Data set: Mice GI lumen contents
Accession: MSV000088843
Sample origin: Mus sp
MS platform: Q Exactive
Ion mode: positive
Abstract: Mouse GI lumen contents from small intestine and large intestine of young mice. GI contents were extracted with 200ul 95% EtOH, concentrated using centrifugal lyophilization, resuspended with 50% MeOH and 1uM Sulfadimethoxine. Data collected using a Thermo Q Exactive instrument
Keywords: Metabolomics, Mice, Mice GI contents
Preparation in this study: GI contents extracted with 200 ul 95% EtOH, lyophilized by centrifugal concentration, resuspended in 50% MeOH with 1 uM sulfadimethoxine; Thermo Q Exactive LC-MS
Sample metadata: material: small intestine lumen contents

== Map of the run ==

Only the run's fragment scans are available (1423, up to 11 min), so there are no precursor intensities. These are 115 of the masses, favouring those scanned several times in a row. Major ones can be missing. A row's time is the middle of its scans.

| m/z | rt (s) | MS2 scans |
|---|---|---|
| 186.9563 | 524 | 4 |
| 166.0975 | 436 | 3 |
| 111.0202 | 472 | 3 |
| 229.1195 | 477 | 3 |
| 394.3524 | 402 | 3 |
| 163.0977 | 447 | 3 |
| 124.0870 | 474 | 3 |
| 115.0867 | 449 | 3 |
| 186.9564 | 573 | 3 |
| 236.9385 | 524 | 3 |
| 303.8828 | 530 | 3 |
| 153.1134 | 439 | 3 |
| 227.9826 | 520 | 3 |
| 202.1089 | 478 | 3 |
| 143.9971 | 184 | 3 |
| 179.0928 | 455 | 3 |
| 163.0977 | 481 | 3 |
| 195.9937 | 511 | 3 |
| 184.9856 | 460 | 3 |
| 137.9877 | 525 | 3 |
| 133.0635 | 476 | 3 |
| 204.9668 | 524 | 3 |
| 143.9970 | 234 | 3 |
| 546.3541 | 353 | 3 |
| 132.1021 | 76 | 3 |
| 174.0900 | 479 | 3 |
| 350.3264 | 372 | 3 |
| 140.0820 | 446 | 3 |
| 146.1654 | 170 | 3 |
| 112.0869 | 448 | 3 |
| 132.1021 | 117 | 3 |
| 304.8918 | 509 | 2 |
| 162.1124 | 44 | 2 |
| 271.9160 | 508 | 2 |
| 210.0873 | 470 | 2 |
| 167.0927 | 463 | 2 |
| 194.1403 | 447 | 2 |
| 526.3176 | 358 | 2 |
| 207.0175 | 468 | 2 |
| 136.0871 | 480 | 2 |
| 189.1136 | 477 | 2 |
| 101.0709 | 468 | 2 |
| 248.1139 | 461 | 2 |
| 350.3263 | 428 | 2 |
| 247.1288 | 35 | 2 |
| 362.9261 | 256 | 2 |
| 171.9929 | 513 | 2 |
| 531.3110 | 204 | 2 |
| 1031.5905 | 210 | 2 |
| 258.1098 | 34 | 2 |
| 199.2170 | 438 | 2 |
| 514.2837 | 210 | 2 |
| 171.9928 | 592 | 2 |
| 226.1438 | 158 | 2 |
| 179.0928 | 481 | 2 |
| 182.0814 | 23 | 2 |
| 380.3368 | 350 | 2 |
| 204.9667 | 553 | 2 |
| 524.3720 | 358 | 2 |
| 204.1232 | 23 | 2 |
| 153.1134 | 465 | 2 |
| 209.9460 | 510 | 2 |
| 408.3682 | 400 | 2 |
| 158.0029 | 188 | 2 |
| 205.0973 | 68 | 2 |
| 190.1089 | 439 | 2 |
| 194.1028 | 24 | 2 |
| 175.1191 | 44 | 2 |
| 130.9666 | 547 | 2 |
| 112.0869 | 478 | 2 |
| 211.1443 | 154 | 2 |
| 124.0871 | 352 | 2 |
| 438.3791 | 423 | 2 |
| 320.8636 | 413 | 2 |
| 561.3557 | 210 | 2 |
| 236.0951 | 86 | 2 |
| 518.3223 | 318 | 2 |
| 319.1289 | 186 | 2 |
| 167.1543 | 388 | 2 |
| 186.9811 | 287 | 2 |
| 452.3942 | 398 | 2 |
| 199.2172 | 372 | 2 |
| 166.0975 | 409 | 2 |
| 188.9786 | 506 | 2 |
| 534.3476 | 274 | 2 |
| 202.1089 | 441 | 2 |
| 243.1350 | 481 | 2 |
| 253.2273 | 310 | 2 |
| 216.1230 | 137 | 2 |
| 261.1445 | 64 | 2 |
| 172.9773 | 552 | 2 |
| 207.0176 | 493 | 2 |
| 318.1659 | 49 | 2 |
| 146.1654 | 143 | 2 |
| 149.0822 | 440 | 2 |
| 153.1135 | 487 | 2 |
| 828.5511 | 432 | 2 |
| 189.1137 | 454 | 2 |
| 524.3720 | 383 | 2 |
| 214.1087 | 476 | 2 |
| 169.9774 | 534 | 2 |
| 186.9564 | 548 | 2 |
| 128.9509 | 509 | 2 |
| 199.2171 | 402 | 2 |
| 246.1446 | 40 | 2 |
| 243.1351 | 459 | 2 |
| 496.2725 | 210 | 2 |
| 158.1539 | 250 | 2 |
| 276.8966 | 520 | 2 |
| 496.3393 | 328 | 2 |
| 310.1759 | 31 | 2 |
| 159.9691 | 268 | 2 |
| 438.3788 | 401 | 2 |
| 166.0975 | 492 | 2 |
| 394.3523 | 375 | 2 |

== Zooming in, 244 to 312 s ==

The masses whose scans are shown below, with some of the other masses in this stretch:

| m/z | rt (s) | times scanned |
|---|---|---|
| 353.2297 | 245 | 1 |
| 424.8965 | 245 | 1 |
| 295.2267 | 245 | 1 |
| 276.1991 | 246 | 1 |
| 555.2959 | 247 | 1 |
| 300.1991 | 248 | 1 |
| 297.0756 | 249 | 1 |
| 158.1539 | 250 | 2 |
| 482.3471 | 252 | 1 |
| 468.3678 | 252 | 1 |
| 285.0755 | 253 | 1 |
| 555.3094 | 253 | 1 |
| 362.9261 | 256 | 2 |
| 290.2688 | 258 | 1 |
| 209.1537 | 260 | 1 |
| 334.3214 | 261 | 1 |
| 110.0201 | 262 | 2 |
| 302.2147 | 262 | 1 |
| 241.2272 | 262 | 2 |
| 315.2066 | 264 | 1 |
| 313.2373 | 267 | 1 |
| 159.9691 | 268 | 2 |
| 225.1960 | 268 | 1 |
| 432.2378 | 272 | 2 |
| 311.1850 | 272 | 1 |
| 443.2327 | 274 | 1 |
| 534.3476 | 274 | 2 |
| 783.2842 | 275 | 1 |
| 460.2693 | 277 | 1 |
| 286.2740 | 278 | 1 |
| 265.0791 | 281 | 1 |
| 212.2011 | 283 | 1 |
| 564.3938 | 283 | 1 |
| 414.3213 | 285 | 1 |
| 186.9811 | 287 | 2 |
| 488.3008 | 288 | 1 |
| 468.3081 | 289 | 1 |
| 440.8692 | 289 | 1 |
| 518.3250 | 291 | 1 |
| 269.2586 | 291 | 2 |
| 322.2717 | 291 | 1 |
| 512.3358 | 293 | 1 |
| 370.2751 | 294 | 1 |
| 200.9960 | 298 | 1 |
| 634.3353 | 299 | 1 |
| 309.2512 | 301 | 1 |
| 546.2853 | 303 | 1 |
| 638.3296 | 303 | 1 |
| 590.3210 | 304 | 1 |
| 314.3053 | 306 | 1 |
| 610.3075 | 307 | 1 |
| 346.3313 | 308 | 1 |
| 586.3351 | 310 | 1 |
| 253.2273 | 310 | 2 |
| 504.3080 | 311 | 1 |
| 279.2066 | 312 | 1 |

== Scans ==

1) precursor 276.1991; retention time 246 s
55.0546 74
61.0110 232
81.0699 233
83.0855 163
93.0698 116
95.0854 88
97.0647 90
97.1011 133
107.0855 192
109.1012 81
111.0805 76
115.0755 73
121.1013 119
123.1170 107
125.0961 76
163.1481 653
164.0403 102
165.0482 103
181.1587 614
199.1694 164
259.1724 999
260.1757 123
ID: Mass differences fit NH3 to 259.1724. Ranked ion formulas (unconfirmed): C14H30NO2S+, score 0.89. If right, neutral C14H29NO2S, [M+H]+. Assuming C14H30NO2S+: peaks explained: 259.1724 C14H27O2S+, 199.1694 C12H23O2+, 181.1587 C12H21O+, 163.1481 C12H19+, 125.0961 C8H13O+, 123.1170 C9H15+, 121.1013 C9H13+, 115.0755 C6H11O2+, 111.0805 C7H11O+, 109.1012 C8H13+, 107.0855 C8H11+, 97.1011 C7H13+, 97.0647 C6H9O+, 95.0854 C7H11+, 93.0698 C7H9+, 83.0855 C6H11+, 81.0699 C6H9+, 61.0110 C2H5S+, 55.0546 C4H7+.

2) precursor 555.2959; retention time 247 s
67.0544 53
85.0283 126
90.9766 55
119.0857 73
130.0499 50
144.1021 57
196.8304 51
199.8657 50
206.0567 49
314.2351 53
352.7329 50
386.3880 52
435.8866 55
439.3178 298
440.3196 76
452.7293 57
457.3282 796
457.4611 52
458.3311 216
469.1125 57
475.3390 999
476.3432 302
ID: Ion C27H48NaO8S+, likely [M+Na]+ of C27H48O8S; structure open. Class: Steroids and steroid derivatives. A better scan would help confirm this.
Peak formulas, by exact mass:
67.0544 C5H7+
85.0283 C4H5O2+
119.0857 C9H11+
457.3282 C27H46NaO4+ loss of H2O4S
475.3390 C27H48NaO5+ loss of SO3

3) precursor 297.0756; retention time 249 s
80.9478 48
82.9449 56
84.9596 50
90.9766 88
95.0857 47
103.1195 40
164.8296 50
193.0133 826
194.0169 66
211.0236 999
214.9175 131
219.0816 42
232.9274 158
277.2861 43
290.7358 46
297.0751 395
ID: The ion is C17H13O5+. Another ion of the same compound would help confirm this. Much of the strong signal is not assigned to this ion.

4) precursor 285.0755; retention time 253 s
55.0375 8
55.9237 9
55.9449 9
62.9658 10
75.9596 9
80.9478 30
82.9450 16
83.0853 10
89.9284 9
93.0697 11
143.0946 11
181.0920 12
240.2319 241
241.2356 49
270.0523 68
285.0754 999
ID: The ion is C16H13O5+. A better scan would help confirm this.

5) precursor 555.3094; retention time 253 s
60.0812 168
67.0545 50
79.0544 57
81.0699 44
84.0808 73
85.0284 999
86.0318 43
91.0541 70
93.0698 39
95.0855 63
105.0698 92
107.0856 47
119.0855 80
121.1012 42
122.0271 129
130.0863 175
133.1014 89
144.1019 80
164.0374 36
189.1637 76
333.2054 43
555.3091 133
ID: Ranked ion formulas (unconfirmed): C28H47N2O7S+, score 0.61. Assuming C28H47N2O7S+: fragments: 333.2054 C20H29O4+, 189.1637 C14H21+, 144.1019 C7H14NO2+, 133.1014 C10H13+, 130.0863 C6H12NO2+, 122.0271 C3H8NO2S+, 121.1012 C9H13+, 119.0855 C9H11+, 107.0856 C8H11+, 105.0698 C8H9+, 95.0855 C7H11+, 91.0541 C7H7+, 85.0284 C4H5O2+, 84.0808 C5H10N+, 81.0699 C6H9+, 79.0544 C6H7+, 67.0545 C5H7+, 60.0812 C3H10N+.

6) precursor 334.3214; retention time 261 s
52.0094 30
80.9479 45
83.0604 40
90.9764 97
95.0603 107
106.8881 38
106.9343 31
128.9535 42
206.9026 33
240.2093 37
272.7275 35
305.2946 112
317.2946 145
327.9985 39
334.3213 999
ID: Tentative composition C21H40N3+.

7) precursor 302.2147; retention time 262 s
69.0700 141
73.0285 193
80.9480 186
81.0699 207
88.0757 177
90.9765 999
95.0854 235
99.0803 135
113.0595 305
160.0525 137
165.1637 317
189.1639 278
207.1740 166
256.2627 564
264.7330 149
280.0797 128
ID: Low-mass fragments fit 165.1637 C12H21+, 113.0595 C6H9O2+, 99.0803 C6H11O+, 95.0854 C7H11+, 88.0757 C4H10NO+, 81.0699 C6H9+, 73.0285 C3H5O2+, 69.0700 C5H9+.

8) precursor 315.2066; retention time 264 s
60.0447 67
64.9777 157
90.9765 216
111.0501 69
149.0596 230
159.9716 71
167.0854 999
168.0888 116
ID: Tentative composition C19H27N2O2+.
Peak formulas, by exact mass:
60.0447 C2H6NO+
149.0596 C9H9O2+ loss of C10H18N2
167.0854 C13H11+ loss of C6H16N2O2
Chance of each structure for C19H23NO2 [M+NH4]+:
12% 4-(2-benzhydryloxyethyl)morpholine, c1ccc(C(OCCN2CCOCC2)c2ccccc2)cc1
88% other

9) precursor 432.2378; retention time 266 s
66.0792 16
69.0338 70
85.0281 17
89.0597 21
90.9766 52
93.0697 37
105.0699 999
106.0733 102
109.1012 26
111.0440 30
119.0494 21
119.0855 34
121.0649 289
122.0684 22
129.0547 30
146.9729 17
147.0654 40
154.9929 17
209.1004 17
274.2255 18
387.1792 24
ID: Tentative composition C24H34NO6+.
Peak formulas, by exact mass:
69.0338 C4H5O+
105.0699 C8H9+
121.0649 C8H9O+
147.0654 C6H11O4+

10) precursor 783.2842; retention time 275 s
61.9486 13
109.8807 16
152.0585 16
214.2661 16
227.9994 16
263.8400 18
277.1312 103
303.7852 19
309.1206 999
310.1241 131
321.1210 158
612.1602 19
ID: Tentative composition C39H44N4NaO12+.
Peak formulas, by exact mass:
277.1312 C16H18N2NaO+
309.1206 C16H18N2NaO3+
321.1210 C17H18N2NaO3+
Chance of each structure for C39H44N4O12 [M+Na]+:
24% Bilirubin glucuronide, C=CC1=C(C)C(=Cc2[nH]c(Cc3[nH]c(C=C4NC(=O)C(C)=C4C=C)c(C)c3CCC(=O)O)c(CCC(=O)OC3OC(C(=O)O)C(O)C(O)C3O)c2C)NC1=O
20% mono(glucosyluronic acid)bilirubin, C=CC1=C(C)C(=Cc2[nH]c(Cc3[nH]c(C=C4NC(=O)C(C)=C4C=C)c(C)c3CCC(=O)OC3OC(C(=O)O)C(O)C(O)C3O)c(CCC(=O)O)c2C)NC1=O
56% other

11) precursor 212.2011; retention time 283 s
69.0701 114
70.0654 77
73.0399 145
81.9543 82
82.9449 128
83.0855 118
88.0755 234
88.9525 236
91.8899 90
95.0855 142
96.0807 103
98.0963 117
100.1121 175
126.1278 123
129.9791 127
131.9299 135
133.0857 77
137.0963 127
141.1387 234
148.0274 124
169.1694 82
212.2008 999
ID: Ion C13H26NO+, likely [M+H]+ of C13H25NO; structure open.

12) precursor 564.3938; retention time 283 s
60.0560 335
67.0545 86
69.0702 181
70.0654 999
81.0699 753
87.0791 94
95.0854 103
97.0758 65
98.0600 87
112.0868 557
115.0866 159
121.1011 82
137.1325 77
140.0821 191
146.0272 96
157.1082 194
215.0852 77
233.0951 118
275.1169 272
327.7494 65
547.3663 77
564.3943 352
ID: Ion C30H54N5O3S+, likely [M+H]+ of C30H53N5O3S; structure open.
Peak formulas, by exact mass:
67.0545 C5H7+
69.0702 C5H9+
70.0654 C4H8N+
81.0699 C6H9+
95.0854 C7H11+
97.0758 C5H9N2+
98.0600 C5H8NO+
112.0868 C5H10N3+
115.0866 C5H11N2O+
121.1011 C9H13+
137.1325 C10H17+
140.0821 C6H10N3O+
146.0272 C5H8NO2S+
157.1082 C6H13N4O+
233.0951 C9H17N2O3S+
275.1169 C10H19N4O3S+
547.3663 C30H51N4O3S+ loss of NH3
564.3943 C30H54N5O3S+ precursor
Chance of each structure for C30H53N5O3S [M+H]+:
18% COC(=O)C(CSCC=C(C)CCC=C(C)CCC=C(C)CCC=C(C)C)NC(=O)C(N)CCCN=C(N)N (in silico)
82% other

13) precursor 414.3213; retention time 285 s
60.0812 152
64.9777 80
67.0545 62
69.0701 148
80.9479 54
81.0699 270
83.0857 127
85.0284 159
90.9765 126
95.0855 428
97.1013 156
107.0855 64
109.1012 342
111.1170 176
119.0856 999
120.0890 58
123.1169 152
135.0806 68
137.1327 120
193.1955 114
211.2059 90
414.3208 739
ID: The ion is C23H44NO5+.
Peak formulas, by exact mass:
60.0812 C3H10N+
67.0545 C5H7+
69.0701 C5H9+
81.0699 C6H9+
83.0857 C6H11+
85.0284 C4H5O2+
95.0855 C7H11+
97.1013 C7H13+
107.0855 C8H11+
109.1012 C8H13+
111.1170 C8H15+
119.0856 C9H11+
123.1169 C9H15+
135.0806 C9H11O+
137.1327 C10H17+
193.1955 C14H25+
211.2059 C14H27O+
414.3208 C23H44NO5+ precursor

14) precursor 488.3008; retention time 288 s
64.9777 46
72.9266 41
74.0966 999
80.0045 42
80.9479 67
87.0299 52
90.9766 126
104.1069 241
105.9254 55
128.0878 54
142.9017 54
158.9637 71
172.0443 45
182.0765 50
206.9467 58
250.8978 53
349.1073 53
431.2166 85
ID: Low-mass fragments fit 104.1069 C5H14NO+, 74.0966 C4H12N+.

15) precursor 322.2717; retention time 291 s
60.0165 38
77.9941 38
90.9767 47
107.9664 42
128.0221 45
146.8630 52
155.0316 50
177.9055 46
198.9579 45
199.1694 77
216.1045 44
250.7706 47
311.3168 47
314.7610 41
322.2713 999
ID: The ion is C18H37NNaO2+. Another ion of the same compound would help confirm this.

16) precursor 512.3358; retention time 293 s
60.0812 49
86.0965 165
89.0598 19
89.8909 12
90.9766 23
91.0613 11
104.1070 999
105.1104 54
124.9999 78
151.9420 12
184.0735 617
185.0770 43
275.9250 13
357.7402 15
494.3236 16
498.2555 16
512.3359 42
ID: A weak lead: LPC 16:0;O, C24H50NO8P, [M+H]+.
Peak formulas, by exact mass:
60.0812 C3H10N+
86.0965 C5H12N+
104.1070 C5H14NO+
124.9999 C2H6O4P+
184.0735 C5H15NO4P+
512.3359 C24H51NO8P+ precursor

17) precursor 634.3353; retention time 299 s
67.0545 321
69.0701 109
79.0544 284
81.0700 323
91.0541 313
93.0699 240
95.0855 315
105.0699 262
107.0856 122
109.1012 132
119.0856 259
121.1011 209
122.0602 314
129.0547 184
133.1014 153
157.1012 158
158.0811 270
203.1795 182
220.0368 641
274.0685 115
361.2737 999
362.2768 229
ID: Low-mass fragments fit 158.0811 C7H12NO3+, 157.1012 C12H13+, 133.1014 C10H13+, 129.0547 C6H9O3+, 122.0602 C7H8NO+, 121.1011 C9H13+, 119.0856 C9H11+, 109.1012 C8H13+, 107.0856 C8H11+, 105.0699 C8H9+, 95.0855 C7H11+, 93.0699 C7H9+, 91.0541 C7H7+, 81.0700 C6H9+, 79.0544 C6H7+, 69.0701 C5H9+, 67.0545 C5H7+. Ranked ion formulas (unconfirmed): C35H49NNaO8+, score 0.09.

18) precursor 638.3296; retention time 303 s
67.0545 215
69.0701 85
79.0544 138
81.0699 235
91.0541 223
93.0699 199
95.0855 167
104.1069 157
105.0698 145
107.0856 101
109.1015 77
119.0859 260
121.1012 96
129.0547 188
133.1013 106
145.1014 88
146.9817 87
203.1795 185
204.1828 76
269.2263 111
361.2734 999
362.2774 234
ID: Probably LPI 20:4, C29H49O12P, as [M+NH4]+.
Peak formulas, by exact mass:
67.0545 C5H7+
69.0701 C5H9+
79.0544 C6H7+
81.0699 C6H9+
91.0541 C7H7+
93.0699 C7H9+
95.0855 C7H11+
105.0698 C8H9+
107.0856 C8H11+
109.1015 C8H13+
119.0859 C9H11+
121.1012 C9H13+
129.0547 C6H9O3+
133.1013 C10H13+
145.1014 C11H13+
203.1795 C15H23+
269.2263 C20H29+
361.2734 C23H37O3+

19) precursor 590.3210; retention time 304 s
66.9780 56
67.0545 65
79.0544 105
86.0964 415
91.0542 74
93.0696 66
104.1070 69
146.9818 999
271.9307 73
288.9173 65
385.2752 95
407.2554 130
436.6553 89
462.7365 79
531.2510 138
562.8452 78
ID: A weak lead: LPC 22:6, C30H50NO7P, [M+Na]+.
Peak formulas, by exact mass:
67.0545 C5H7+
79.0544 C6H7+
86.0964 C5H12N+
91.0542 C7H7+
93.0696 C7H9+
104.1070 C5H14NO+
146.9818 C2H5NaO4P+

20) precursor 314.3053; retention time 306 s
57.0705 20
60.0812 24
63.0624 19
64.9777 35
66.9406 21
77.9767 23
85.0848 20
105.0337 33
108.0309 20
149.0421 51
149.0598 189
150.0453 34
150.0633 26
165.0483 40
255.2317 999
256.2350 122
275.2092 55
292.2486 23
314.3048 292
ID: Tentatively trimethyl(2-tetradecanoyloxyethyl)azanium, CCCCCCCCCCCCCC(=O)OCC[N+](C)(C)C or a related isomer (C19H40NO2, [M]+). Class: Organonitrogen compounds.
Peak formulas, by exact mass:
255.2317 C16H31O2+ loss of C3H9N
314.3048 C19H40NO2+ precursor

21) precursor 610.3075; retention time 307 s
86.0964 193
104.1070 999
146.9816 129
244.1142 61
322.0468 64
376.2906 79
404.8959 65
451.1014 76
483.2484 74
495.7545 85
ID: Low-mass fragments fit 104.1070 C5H14NO+, 86.0964 C5H12N+.

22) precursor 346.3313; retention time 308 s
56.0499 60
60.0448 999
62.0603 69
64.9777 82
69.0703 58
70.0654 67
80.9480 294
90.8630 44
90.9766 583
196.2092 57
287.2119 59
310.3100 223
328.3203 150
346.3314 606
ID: The ion is C20H44NO3+. A better scan would help confirm this.
Peak formulas, by exact mass:
56.0499 C3H6N+
60.0448 C2H6NO+
62.0603 C2H8NO+
69.0703 C5H9+
70.0654 C4H8N+
310.3100 C20H40NO+ loss of 2 H2O
328.3203 C20H42NO2+ loss of H2O
346.3314 C20H44NO3+ precursor

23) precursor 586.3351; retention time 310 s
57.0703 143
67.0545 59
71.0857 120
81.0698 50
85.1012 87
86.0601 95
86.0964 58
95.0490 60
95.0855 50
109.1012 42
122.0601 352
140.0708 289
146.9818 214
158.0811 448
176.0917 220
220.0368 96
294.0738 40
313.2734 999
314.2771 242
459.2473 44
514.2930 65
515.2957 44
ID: Tentative composition C26H53NO11P+.
Peak formulas, by exact mass:
57.0703 C4H9+
67.0545 C5H7+
71.0857 C5H11+
81.0698 C6H9+
85.1012 C6H13+
86.0601 C4H8NO+
86.0964 C5H12N+
95.0490 C6H7O+
95.0855 C7H11+
109.1012 C8H13+
122.0601 C7H8NO+
140.0708 C7H10NO2+
158.0811 C7H12NO3+
176.0917 C7H14NO4+
220.0368 C7H11NO5P+
294.0738 C10H17NO7P+
313.2734 C19H37O3+
514.2930 C26H45NO7P+

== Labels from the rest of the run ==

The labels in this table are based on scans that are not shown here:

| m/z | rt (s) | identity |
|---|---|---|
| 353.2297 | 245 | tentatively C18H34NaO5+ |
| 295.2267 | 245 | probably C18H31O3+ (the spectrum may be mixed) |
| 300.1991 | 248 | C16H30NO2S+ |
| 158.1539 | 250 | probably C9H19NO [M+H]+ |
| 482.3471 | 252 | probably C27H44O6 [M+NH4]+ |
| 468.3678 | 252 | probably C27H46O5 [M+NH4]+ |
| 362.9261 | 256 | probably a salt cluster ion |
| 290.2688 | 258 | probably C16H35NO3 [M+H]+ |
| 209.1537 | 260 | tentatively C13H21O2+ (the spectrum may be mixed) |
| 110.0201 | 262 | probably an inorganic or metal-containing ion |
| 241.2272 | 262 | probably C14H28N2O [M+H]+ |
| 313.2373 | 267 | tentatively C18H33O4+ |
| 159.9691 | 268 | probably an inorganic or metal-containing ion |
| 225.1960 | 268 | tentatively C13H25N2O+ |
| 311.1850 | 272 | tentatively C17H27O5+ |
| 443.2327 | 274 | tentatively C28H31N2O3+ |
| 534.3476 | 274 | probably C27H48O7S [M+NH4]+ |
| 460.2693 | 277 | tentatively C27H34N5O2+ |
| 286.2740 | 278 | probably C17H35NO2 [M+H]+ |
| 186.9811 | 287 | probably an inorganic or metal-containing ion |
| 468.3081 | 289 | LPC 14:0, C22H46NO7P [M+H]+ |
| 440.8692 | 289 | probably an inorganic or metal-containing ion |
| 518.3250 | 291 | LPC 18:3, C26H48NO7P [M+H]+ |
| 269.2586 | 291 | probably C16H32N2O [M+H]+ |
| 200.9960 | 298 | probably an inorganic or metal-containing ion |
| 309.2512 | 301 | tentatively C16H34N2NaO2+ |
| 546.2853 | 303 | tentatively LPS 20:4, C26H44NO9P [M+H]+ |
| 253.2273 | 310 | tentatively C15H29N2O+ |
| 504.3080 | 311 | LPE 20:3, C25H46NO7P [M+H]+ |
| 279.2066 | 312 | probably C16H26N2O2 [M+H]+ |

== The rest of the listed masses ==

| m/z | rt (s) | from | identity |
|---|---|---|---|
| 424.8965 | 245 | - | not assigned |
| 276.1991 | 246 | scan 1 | not assigned |
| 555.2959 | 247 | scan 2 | probably C27H48O8S [M+Na]+ |
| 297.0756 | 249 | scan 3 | probably C17H13O5+ (the spectrum may be mixed) |
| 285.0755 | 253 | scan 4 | probably C16H13O5+ |
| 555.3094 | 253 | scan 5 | not assigned |
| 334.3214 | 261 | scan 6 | tentatively C21H40N3+ |
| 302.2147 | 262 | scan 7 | not assigned |
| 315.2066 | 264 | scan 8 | tentatively C19H27N2O2+ |
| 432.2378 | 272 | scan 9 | tentatively C24H34NO6+ |
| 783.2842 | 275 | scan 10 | tentatively C39H44N4NaO12+ |
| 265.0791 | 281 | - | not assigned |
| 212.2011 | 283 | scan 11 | probably C13H25NO [M+H]+ |
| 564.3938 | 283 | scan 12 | probably C30H53N5O3S [M+H]+ |
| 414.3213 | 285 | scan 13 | C23H44NO5+ |
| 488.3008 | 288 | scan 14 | not assigned |
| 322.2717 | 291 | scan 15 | probably C18H37NNaO2+ |
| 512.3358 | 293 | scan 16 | tentatively LPC 16:0;O, C24H50NO8P [M+H]+ |
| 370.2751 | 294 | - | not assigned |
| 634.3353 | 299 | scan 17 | not assigned |
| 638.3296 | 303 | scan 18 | likely LPI 20:4, C29H49O12P [M+NH4]+ |
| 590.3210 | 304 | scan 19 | tentatively LPC 22:6, C30H50NO7P [M+Na]+ |
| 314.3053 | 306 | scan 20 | tentatively trimethyl(2-tetradecanoyloxyethyl)azanium or an isomer, C19H40NO2 [M]+ |
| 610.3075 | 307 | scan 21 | not assigned |
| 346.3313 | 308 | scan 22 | probably C20H44NO3+ |
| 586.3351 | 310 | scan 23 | tentatively C26H53NO11P+ |